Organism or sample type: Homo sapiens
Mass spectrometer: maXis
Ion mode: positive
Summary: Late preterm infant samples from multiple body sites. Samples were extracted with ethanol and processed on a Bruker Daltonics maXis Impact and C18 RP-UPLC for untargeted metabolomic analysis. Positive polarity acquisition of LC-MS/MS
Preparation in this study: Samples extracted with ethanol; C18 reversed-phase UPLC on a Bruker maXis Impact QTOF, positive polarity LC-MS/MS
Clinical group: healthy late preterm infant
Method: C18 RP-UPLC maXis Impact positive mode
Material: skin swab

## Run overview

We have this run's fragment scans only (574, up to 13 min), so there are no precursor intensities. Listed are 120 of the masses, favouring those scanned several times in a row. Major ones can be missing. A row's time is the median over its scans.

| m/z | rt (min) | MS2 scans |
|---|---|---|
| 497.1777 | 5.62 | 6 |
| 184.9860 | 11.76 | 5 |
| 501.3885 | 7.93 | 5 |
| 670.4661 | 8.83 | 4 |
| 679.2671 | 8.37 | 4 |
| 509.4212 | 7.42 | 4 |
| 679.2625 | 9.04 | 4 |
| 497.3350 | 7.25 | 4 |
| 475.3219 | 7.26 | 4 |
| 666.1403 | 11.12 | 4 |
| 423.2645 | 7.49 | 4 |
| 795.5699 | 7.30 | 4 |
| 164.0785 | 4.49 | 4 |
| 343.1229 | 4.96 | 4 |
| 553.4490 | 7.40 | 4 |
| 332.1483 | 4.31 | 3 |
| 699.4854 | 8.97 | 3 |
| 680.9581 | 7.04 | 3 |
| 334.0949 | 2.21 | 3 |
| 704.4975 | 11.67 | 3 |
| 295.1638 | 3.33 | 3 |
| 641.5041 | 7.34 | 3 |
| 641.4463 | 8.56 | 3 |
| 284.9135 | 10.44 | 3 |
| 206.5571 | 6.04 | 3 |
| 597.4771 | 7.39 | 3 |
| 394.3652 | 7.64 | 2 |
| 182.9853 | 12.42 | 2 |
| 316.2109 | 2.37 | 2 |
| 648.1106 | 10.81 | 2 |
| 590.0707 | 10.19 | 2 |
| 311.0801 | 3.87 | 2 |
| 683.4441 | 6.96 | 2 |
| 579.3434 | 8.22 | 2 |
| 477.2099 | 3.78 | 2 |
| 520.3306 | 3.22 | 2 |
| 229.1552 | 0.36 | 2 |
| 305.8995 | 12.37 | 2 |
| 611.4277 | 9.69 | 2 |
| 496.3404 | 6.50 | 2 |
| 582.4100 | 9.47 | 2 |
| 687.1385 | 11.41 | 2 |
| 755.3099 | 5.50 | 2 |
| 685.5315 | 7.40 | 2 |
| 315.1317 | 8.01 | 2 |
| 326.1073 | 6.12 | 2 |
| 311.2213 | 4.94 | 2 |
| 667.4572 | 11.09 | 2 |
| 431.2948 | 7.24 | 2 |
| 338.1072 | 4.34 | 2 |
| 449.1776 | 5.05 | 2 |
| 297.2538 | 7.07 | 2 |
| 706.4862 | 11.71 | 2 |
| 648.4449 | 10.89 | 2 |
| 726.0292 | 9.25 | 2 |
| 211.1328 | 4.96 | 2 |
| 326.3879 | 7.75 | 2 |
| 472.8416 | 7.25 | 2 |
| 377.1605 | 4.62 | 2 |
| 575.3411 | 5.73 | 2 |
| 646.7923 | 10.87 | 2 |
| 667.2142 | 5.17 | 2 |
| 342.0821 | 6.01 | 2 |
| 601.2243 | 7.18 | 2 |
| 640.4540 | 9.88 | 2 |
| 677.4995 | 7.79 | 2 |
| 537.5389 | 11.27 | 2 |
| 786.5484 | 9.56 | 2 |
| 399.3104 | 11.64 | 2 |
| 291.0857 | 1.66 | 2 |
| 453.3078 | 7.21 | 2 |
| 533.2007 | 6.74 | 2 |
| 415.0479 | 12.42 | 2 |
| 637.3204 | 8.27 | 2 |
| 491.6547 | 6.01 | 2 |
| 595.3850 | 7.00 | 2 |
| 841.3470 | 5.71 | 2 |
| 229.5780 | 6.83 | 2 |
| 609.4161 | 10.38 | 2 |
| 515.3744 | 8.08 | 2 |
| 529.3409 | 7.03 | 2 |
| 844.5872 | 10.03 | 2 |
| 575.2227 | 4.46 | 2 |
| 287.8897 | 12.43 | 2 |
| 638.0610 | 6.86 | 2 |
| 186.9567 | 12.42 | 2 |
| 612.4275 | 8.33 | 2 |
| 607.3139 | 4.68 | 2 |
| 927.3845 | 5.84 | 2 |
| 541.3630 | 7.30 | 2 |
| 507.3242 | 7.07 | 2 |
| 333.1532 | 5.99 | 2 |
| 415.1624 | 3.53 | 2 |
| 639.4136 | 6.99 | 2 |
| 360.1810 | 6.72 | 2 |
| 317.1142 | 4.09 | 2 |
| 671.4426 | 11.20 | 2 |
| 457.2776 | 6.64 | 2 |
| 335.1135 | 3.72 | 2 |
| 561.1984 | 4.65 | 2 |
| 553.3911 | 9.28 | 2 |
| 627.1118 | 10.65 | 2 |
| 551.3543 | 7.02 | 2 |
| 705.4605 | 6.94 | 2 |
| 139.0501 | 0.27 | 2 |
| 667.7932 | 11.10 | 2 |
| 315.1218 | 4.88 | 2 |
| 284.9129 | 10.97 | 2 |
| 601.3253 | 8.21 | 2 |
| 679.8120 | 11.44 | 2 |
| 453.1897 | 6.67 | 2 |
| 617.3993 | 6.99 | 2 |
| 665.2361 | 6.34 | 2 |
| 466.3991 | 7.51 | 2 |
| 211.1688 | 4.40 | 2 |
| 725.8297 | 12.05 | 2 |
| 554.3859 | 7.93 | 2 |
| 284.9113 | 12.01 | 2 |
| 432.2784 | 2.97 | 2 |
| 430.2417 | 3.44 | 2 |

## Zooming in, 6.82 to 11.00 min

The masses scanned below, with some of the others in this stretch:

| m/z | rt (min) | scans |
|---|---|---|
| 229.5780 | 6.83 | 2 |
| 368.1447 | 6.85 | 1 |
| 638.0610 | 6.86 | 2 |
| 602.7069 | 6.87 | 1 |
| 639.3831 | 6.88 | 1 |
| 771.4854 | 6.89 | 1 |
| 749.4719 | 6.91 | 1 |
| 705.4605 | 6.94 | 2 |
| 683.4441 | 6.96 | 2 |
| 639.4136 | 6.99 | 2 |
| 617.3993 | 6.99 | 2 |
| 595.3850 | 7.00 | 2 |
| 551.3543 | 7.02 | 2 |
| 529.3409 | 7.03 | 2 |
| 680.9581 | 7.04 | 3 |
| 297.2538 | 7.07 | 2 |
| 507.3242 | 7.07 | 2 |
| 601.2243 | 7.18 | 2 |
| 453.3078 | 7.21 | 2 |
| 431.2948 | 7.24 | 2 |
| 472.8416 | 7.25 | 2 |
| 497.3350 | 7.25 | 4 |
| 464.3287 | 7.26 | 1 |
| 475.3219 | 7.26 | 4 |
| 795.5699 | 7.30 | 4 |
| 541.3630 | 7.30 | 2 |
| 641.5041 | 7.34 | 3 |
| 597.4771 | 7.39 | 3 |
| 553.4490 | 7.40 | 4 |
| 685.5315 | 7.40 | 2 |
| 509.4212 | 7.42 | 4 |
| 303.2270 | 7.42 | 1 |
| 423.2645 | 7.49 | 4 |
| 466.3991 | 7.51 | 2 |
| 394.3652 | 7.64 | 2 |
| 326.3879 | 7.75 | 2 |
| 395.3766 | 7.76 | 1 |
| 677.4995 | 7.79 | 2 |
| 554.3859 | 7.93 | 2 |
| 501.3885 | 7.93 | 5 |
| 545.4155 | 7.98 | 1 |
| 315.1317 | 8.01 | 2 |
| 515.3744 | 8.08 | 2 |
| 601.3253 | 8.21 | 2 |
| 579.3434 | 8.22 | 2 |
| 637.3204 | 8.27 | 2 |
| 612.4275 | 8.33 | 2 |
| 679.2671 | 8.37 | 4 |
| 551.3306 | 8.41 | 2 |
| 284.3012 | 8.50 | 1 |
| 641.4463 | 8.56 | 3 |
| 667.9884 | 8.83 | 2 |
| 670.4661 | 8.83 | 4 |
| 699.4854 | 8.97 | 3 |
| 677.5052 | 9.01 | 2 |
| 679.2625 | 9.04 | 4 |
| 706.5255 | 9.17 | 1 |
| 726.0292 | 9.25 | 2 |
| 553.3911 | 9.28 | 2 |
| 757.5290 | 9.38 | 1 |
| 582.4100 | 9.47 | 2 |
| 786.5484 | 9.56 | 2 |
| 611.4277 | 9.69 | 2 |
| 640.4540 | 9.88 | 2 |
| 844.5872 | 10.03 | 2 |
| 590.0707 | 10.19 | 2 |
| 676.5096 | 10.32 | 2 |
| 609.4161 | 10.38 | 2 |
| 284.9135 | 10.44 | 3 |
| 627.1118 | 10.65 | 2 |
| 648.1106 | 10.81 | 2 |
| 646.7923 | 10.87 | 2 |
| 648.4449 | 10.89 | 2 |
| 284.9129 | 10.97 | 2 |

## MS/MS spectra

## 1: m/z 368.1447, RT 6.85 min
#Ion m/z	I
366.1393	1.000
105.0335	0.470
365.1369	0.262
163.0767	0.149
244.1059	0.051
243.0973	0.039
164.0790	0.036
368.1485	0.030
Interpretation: Best ion formula, uncertain: C16H22N3O7+. The call may need more than this one scan. Much of the strong signal is not assigned to this ion.

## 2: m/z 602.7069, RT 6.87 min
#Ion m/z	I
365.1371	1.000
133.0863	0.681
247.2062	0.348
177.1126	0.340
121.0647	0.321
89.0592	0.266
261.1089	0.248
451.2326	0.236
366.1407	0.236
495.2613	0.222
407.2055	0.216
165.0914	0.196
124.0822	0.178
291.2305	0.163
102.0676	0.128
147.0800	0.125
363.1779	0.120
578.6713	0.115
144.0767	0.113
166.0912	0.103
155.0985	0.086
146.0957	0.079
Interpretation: By mass alone: 89.0592 C4H9O2+. Commonly read as 89.0592 (polyethylene glycol unit), though other structures fit.

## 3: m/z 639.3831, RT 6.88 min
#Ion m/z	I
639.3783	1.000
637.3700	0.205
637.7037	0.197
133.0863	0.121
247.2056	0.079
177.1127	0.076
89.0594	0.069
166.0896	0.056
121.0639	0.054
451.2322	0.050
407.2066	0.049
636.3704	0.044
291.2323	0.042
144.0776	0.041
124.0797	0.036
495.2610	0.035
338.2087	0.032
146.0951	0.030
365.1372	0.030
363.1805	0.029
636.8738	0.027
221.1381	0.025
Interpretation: By mass alone: 89.0594 C4H9O2+. Commonly read as 89.0594 (polyethylene glycol unit), though other structures fit.

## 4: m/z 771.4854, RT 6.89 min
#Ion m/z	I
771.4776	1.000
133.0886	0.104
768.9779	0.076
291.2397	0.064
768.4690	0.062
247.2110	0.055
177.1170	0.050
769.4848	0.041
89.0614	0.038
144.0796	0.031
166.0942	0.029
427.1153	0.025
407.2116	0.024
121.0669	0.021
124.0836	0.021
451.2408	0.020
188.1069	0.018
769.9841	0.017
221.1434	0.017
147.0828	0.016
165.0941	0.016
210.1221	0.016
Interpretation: By mass alone: 89.0614 C4H9O2+. Commonly read as 89.0614 (polyethylene glycol unit), though other structures fit.

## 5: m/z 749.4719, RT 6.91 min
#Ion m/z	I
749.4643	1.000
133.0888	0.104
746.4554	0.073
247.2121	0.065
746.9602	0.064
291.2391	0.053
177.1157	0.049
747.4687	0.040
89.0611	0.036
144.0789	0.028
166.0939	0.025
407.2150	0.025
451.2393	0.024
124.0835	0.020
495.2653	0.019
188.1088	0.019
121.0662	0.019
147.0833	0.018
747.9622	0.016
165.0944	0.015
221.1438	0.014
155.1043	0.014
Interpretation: By mass alone: 89.0611 C4H9O2+. Commonly read as 89.0611 (polyethylene glycol unit), though other structures fit.

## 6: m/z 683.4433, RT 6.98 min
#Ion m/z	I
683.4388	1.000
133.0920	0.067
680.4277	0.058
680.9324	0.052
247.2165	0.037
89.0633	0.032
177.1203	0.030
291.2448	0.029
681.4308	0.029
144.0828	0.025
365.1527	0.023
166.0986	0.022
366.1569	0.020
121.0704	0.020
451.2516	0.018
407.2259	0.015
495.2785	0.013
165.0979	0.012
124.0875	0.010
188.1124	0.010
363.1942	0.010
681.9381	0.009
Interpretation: Best ion formula, uncertain: C35H64NaO11+. A better scan would help confirm this.

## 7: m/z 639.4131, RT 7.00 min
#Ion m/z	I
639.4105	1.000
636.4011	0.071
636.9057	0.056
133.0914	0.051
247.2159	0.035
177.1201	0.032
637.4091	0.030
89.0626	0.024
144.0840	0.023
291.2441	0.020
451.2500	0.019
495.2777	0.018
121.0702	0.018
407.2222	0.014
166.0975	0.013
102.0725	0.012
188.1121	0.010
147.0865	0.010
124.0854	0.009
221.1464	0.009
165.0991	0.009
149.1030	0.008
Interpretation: Best ion formula, uncertain: C33H60NaO10+. A better scan would help confirm this.

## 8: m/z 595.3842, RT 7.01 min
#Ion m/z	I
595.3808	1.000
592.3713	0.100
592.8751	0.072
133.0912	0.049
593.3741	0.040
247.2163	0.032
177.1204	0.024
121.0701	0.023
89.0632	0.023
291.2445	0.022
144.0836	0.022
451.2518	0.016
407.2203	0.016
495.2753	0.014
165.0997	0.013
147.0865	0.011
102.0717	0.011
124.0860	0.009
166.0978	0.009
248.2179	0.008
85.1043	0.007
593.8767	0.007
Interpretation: Best ion formula, uncertain: C31H56NaO9+. A better scan would help confirm this.

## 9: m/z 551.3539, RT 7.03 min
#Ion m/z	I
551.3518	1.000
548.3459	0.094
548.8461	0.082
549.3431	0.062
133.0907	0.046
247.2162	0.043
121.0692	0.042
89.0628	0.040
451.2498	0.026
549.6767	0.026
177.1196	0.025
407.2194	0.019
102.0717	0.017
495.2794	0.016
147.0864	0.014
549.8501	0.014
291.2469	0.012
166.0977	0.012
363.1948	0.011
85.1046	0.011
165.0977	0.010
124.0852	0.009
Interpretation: Best ion formula, uncertain: C29H52NaO8+. This ion alone may not settle the call.

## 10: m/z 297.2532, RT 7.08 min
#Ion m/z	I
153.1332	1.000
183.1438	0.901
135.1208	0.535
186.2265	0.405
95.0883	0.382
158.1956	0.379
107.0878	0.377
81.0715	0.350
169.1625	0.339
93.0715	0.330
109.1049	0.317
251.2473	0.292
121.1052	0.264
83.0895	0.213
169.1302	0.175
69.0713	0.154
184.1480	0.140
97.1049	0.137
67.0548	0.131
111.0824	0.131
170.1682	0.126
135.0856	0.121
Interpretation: Precursor loses CH2O2 to 251.2473. By mass alone: 111.0824 C7H11O+, 93.0715 C7H9+, 81.0715 C6H9+, 69.0713 C5H9+.

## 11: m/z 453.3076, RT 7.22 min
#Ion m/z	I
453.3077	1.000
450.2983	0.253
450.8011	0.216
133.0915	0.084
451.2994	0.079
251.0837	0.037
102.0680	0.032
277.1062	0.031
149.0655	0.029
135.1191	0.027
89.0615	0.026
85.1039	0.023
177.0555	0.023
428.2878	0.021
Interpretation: Best ion formula, uncertain: C22H45O9+. The call may need more than this one scan.

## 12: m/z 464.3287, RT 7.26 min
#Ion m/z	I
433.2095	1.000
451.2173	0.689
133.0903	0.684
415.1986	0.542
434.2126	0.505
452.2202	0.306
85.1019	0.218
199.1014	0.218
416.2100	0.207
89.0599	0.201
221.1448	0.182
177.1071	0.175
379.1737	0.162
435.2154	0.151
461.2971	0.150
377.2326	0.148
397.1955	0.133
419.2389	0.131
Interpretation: By mass alone: 89.0599 C4H9O2+, 85.1019 C6H13+. Commonly read as 89.0599 (polyethylene glycol unit), though other structures fit.

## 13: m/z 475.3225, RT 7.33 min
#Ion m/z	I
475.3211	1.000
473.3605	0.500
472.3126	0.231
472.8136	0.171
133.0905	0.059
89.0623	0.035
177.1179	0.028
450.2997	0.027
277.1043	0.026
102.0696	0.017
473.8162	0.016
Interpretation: Best ion formula, uncertain: C27H43N2O5+. The call may need more than this one scan.

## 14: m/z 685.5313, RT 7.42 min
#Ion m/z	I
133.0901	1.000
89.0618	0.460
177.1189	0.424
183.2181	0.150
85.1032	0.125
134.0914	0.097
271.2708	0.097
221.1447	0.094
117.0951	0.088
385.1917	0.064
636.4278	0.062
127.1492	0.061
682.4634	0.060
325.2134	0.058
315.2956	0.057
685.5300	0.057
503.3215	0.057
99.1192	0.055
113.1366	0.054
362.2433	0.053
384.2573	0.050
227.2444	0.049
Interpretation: By mass alone: 127.1492 C9H19+, 89.0618 C4H9O2+, 85.1032 C6H13+. Commonly read as 89.0618 (polyethylene glycol unit), though other structures fit.

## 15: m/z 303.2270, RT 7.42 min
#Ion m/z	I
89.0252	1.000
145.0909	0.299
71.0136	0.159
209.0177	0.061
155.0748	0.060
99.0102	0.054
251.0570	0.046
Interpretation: Formula candidates: C15H31N2O4+ 0.10. By mass alone: 71.0136 C3H3O2+.

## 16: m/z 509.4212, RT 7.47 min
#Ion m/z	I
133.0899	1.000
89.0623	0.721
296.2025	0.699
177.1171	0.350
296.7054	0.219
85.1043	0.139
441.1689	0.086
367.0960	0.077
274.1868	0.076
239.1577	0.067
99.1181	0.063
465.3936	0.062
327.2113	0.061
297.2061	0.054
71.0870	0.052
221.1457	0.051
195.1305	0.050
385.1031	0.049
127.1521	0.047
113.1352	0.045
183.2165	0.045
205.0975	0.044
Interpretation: By mass alone: 99.1181 C7H15+, 71.0870 C5H11+.

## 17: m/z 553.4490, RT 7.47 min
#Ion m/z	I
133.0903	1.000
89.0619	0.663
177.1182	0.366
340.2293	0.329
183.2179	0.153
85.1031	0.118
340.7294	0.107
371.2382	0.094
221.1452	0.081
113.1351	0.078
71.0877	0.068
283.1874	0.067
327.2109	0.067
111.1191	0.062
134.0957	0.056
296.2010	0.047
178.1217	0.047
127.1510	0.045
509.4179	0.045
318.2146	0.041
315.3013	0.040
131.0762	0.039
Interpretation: Best ion formula, uncertain: C28H61N2O8+. This ion alone may not settle the call. Much of the strong signal is not assigned to this ion.

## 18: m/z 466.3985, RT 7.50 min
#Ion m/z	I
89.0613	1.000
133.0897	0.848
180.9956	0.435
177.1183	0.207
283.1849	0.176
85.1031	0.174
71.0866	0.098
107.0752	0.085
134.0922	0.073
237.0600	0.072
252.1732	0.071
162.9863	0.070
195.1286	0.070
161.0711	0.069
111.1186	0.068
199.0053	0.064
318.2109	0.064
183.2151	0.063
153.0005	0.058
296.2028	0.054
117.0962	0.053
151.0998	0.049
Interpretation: By mass alone: 111.1186 C8H15+, 89.0613 C4H9O2+, 85.1031 C6H13+, 71.0866 C5H11+. Commonly read as 89.0613 (polyethylene glycol unit), though other structures fit.

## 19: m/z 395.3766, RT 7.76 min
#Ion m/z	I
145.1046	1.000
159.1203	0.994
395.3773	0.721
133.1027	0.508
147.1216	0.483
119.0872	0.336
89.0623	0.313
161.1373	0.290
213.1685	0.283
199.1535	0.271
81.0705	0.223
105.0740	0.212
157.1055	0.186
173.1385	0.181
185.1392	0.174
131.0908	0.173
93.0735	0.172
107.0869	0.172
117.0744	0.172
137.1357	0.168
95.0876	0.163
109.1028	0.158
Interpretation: By mass alone: 109.1028 C8H13+, 107.0869 C8H11+, 95.0876 C7H11+, 81.0705 C6H9+.

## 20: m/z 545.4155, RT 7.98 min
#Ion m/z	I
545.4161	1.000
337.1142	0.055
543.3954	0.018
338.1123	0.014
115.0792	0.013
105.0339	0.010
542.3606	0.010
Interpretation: Best ion formula, uncertain: C32H58NaO5+. This ion alone may not settle the call.

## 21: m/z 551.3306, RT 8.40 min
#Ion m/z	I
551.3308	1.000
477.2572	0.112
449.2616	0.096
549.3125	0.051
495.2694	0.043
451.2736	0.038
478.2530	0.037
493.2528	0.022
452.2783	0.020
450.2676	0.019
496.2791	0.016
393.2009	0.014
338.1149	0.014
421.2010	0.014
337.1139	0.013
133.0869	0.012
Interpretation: Best ion formula, uncertain: C33H44FN2O4+. A better scan would help confirm this. Estimated probability 0.72.
Candidates for C33H43FN2O4 [M+H]+, with the chance of each: 0.27 Cc1nc2c(cc(C3CCC(C)(C)CC3)n2C)c(-c2cc(F)c3c(c2C)CCCO3)c1C(OC(C)(C)C)C(=O)O; 0.73 none of these
Fragment ions: m/z 551.3308 precursor; m/z 495.2694 C29H36FN2O4+; m/z 493.2528 C29H34FN2O4+; m/z 477.2572 C29H34FN2O3+; m/z 393.2009 C24H26FN2O2+

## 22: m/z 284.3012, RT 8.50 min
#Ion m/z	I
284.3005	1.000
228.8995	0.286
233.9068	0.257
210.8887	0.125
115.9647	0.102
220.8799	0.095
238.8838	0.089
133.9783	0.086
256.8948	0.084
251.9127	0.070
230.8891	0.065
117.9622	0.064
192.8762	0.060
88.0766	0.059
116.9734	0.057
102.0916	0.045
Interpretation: Reads as inorganic or metal-containing ion. A better scan would help confirm this. Estimated probability 0.77.

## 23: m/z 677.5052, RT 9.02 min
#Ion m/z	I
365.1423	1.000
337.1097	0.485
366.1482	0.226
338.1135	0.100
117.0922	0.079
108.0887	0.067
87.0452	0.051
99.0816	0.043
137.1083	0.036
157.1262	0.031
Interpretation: Best ion formula, uncertain: C37H70N2NaO7+. A better scan would help confirm this.

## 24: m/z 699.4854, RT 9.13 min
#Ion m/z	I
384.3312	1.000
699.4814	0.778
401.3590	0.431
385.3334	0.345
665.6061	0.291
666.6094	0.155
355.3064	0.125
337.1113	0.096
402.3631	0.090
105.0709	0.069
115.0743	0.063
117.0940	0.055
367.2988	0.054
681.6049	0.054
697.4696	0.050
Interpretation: A weak lead: PC 30:4, C38H68NO8P, [M+H]+. What was isolated is the M+1 isotope of that ion. Estimated probability 0.61.

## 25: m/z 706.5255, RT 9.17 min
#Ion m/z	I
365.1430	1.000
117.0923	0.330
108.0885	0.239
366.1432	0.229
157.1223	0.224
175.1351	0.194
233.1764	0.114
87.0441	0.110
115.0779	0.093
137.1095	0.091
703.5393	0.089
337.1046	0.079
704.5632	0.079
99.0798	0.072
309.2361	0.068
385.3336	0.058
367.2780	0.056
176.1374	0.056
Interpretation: By mass alone: 137.1095 C8H13N2+, 87.0441 C4H7O2+.

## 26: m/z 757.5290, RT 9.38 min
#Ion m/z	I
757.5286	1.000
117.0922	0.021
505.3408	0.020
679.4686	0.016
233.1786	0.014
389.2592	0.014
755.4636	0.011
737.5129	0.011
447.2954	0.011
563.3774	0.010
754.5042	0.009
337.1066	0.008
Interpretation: Best ion formula, uncertain: C42H75N2NaO6P+. This ion alone may not settle the call. Estimated probability 0.86.
Fragment ions: m/z 757.5286 precursor; m/z 117.0922 C6H13O2+

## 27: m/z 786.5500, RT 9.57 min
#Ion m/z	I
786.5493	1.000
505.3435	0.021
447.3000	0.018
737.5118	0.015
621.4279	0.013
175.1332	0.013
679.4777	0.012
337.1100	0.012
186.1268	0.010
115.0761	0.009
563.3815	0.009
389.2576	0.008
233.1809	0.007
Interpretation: A weak lead: PC O-36:6, C44H78NO7P, [M+Na]+. This ion alone may not settle the call. Estimated probability 0.61.
Fragment ions: m/z 786.5493 precursor; m/z 175.1332 C9H19O3+; m/z 115.0761 C6H11O2+

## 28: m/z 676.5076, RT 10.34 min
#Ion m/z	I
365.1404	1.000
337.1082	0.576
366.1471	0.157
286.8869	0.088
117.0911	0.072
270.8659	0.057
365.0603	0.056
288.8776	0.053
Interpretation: Formula candidates: C47H66NO2+ 0.10.

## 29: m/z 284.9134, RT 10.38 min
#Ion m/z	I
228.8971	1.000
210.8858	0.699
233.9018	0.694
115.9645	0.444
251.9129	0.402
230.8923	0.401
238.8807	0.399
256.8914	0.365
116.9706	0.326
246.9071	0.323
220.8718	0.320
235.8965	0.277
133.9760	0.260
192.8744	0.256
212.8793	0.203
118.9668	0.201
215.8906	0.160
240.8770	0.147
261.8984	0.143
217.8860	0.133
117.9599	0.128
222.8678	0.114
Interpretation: Reads as inorganic or metal-containing ion. Estimated probability 0.80.

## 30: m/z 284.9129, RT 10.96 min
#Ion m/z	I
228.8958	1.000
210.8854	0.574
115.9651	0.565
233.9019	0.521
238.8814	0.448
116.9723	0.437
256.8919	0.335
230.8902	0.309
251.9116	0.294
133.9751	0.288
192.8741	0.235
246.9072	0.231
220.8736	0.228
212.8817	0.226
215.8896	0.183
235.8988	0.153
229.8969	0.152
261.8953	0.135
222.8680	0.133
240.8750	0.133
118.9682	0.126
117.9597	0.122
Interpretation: Reads as inorganic or metal-containing ion. Estimated probability 0.80.

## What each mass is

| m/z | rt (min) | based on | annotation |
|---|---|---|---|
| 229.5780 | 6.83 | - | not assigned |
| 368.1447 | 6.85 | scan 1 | tentatively C16H22N3O7+ (the spectrum may be mixed) |
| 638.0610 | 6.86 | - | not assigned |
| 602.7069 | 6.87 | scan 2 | not assigned |
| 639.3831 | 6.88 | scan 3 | not assigned |
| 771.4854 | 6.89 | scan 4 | not assigned |
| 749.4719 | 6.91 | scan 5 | not assigned |
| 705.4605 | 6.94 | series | likely an ethoxylated polymer, in a series with steps of C2H4O |
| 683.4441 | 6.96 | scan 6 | tentatively C35H64NaO11+, in a PEG-type series, so probably a contaminant |
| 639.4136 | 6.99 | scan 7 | tentatively C33H60NaO10+, in a PEG-type series, so probably a contaminant |
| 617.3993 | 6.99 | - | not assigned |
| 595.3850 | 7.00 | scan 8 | tentatively C31H56NaO9+, in a PEG-type series, so probably a contaminant |
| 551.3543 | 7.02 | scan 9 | tentatively C29H52NaO8+ |
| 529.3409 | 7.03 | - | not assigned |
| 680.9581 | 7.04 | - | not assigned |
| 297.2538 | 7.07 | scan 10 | not assigned |
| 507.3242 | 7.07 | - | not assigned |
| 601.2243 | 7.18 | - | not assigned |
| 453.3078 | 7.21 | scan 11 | tentatively C22H45O9+, in a PEG-type series, so probably a contaminant |
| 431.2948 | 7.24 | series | likely an ethoxylated polymer, in a series with steps of C2H4O |
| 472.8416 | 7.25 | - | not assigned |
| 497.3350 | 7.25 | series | likely an ethoxylated polymer, in a series with steps of C2H4O |
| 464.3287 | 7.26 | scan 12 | not assigned |
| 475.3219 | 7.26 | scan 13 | tentatively C27H43N2O5+ |
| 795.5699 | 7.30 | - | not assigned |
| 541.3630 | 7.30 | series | likely an ethoxylated polymer, in a series with steps of C2H4O |
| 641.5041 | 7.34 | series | likely an ethoxylated polymer, in a series with steps of C2H4O |
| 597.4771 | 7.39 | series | likely an ethoxylated polymer, in a series with steps of C2H4O |
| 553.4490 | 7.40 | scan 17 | tentatively C28H61N2O8+ (the spectrum may be mixed) |
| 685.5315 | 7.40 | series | likely an ethoxylated polymer, in a series with steps of C2H4O |
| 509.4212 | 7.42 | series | likely an ethoxylated polymer, in a series with steps of C2H4O |
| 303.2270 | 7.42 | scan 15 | not assigned |
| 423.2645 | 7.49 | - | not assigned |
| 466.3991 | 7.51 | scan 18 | not assigned |
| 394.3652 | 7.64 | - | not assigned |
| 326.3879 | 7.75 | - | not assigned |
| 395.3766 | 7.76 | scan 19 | not assigned |
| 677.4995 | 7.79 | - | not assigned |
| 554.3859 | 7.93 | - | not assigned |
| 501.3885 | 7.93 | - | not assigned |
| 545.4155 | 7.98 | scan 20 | tentatively C32H58NaO5+ |
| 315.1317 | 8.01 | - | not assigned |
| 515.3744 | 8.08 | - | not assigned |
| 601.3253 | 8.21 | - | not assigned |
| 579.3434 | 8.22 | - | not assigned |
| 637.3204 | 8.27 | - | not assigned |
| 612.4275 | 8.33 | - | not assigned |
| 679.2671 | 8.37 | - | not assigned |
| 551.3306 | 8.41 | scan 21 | tentatively C33H44FN2O4+ |
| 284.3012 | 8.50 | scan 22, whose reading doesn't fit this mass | not assigned |
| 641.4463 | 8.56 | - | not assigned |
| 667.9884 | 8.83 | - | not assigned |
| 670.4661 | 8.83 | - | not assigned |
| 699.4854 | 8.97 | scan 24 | perhaps an isotope peak of C38H69NO8P+ |
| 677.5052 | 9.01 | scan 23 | tentatively C37H70N2NaO7+ |
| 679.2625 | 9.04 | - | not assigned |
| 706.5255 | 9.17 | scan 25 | not assigned |
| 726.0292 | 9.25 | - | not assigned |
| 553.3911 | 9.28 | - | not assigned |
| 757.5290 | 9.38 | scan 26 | tentatively C42H75N2NaO6P+ |
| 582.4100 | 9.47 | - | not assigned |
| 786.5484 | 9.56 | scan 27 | tentatively PC O-36:6, C44H78NO7P [M+Na]+ |
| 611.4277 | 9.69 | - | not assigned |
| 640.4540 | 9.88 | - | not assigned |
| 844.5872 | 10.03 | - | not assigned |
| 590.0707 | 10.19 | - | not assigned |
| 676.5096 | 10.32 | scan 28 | not assigned |
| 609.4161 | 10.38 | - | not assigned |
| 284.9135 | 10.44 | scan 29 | probably an inorganic or metal-containing ion |
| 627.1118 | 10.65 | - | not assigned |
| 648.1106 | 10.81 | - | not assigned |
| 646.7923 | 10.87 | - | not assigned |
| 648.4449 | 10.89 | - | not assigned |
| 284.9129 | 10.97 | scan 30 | probably an inorganic or metal-containing ion |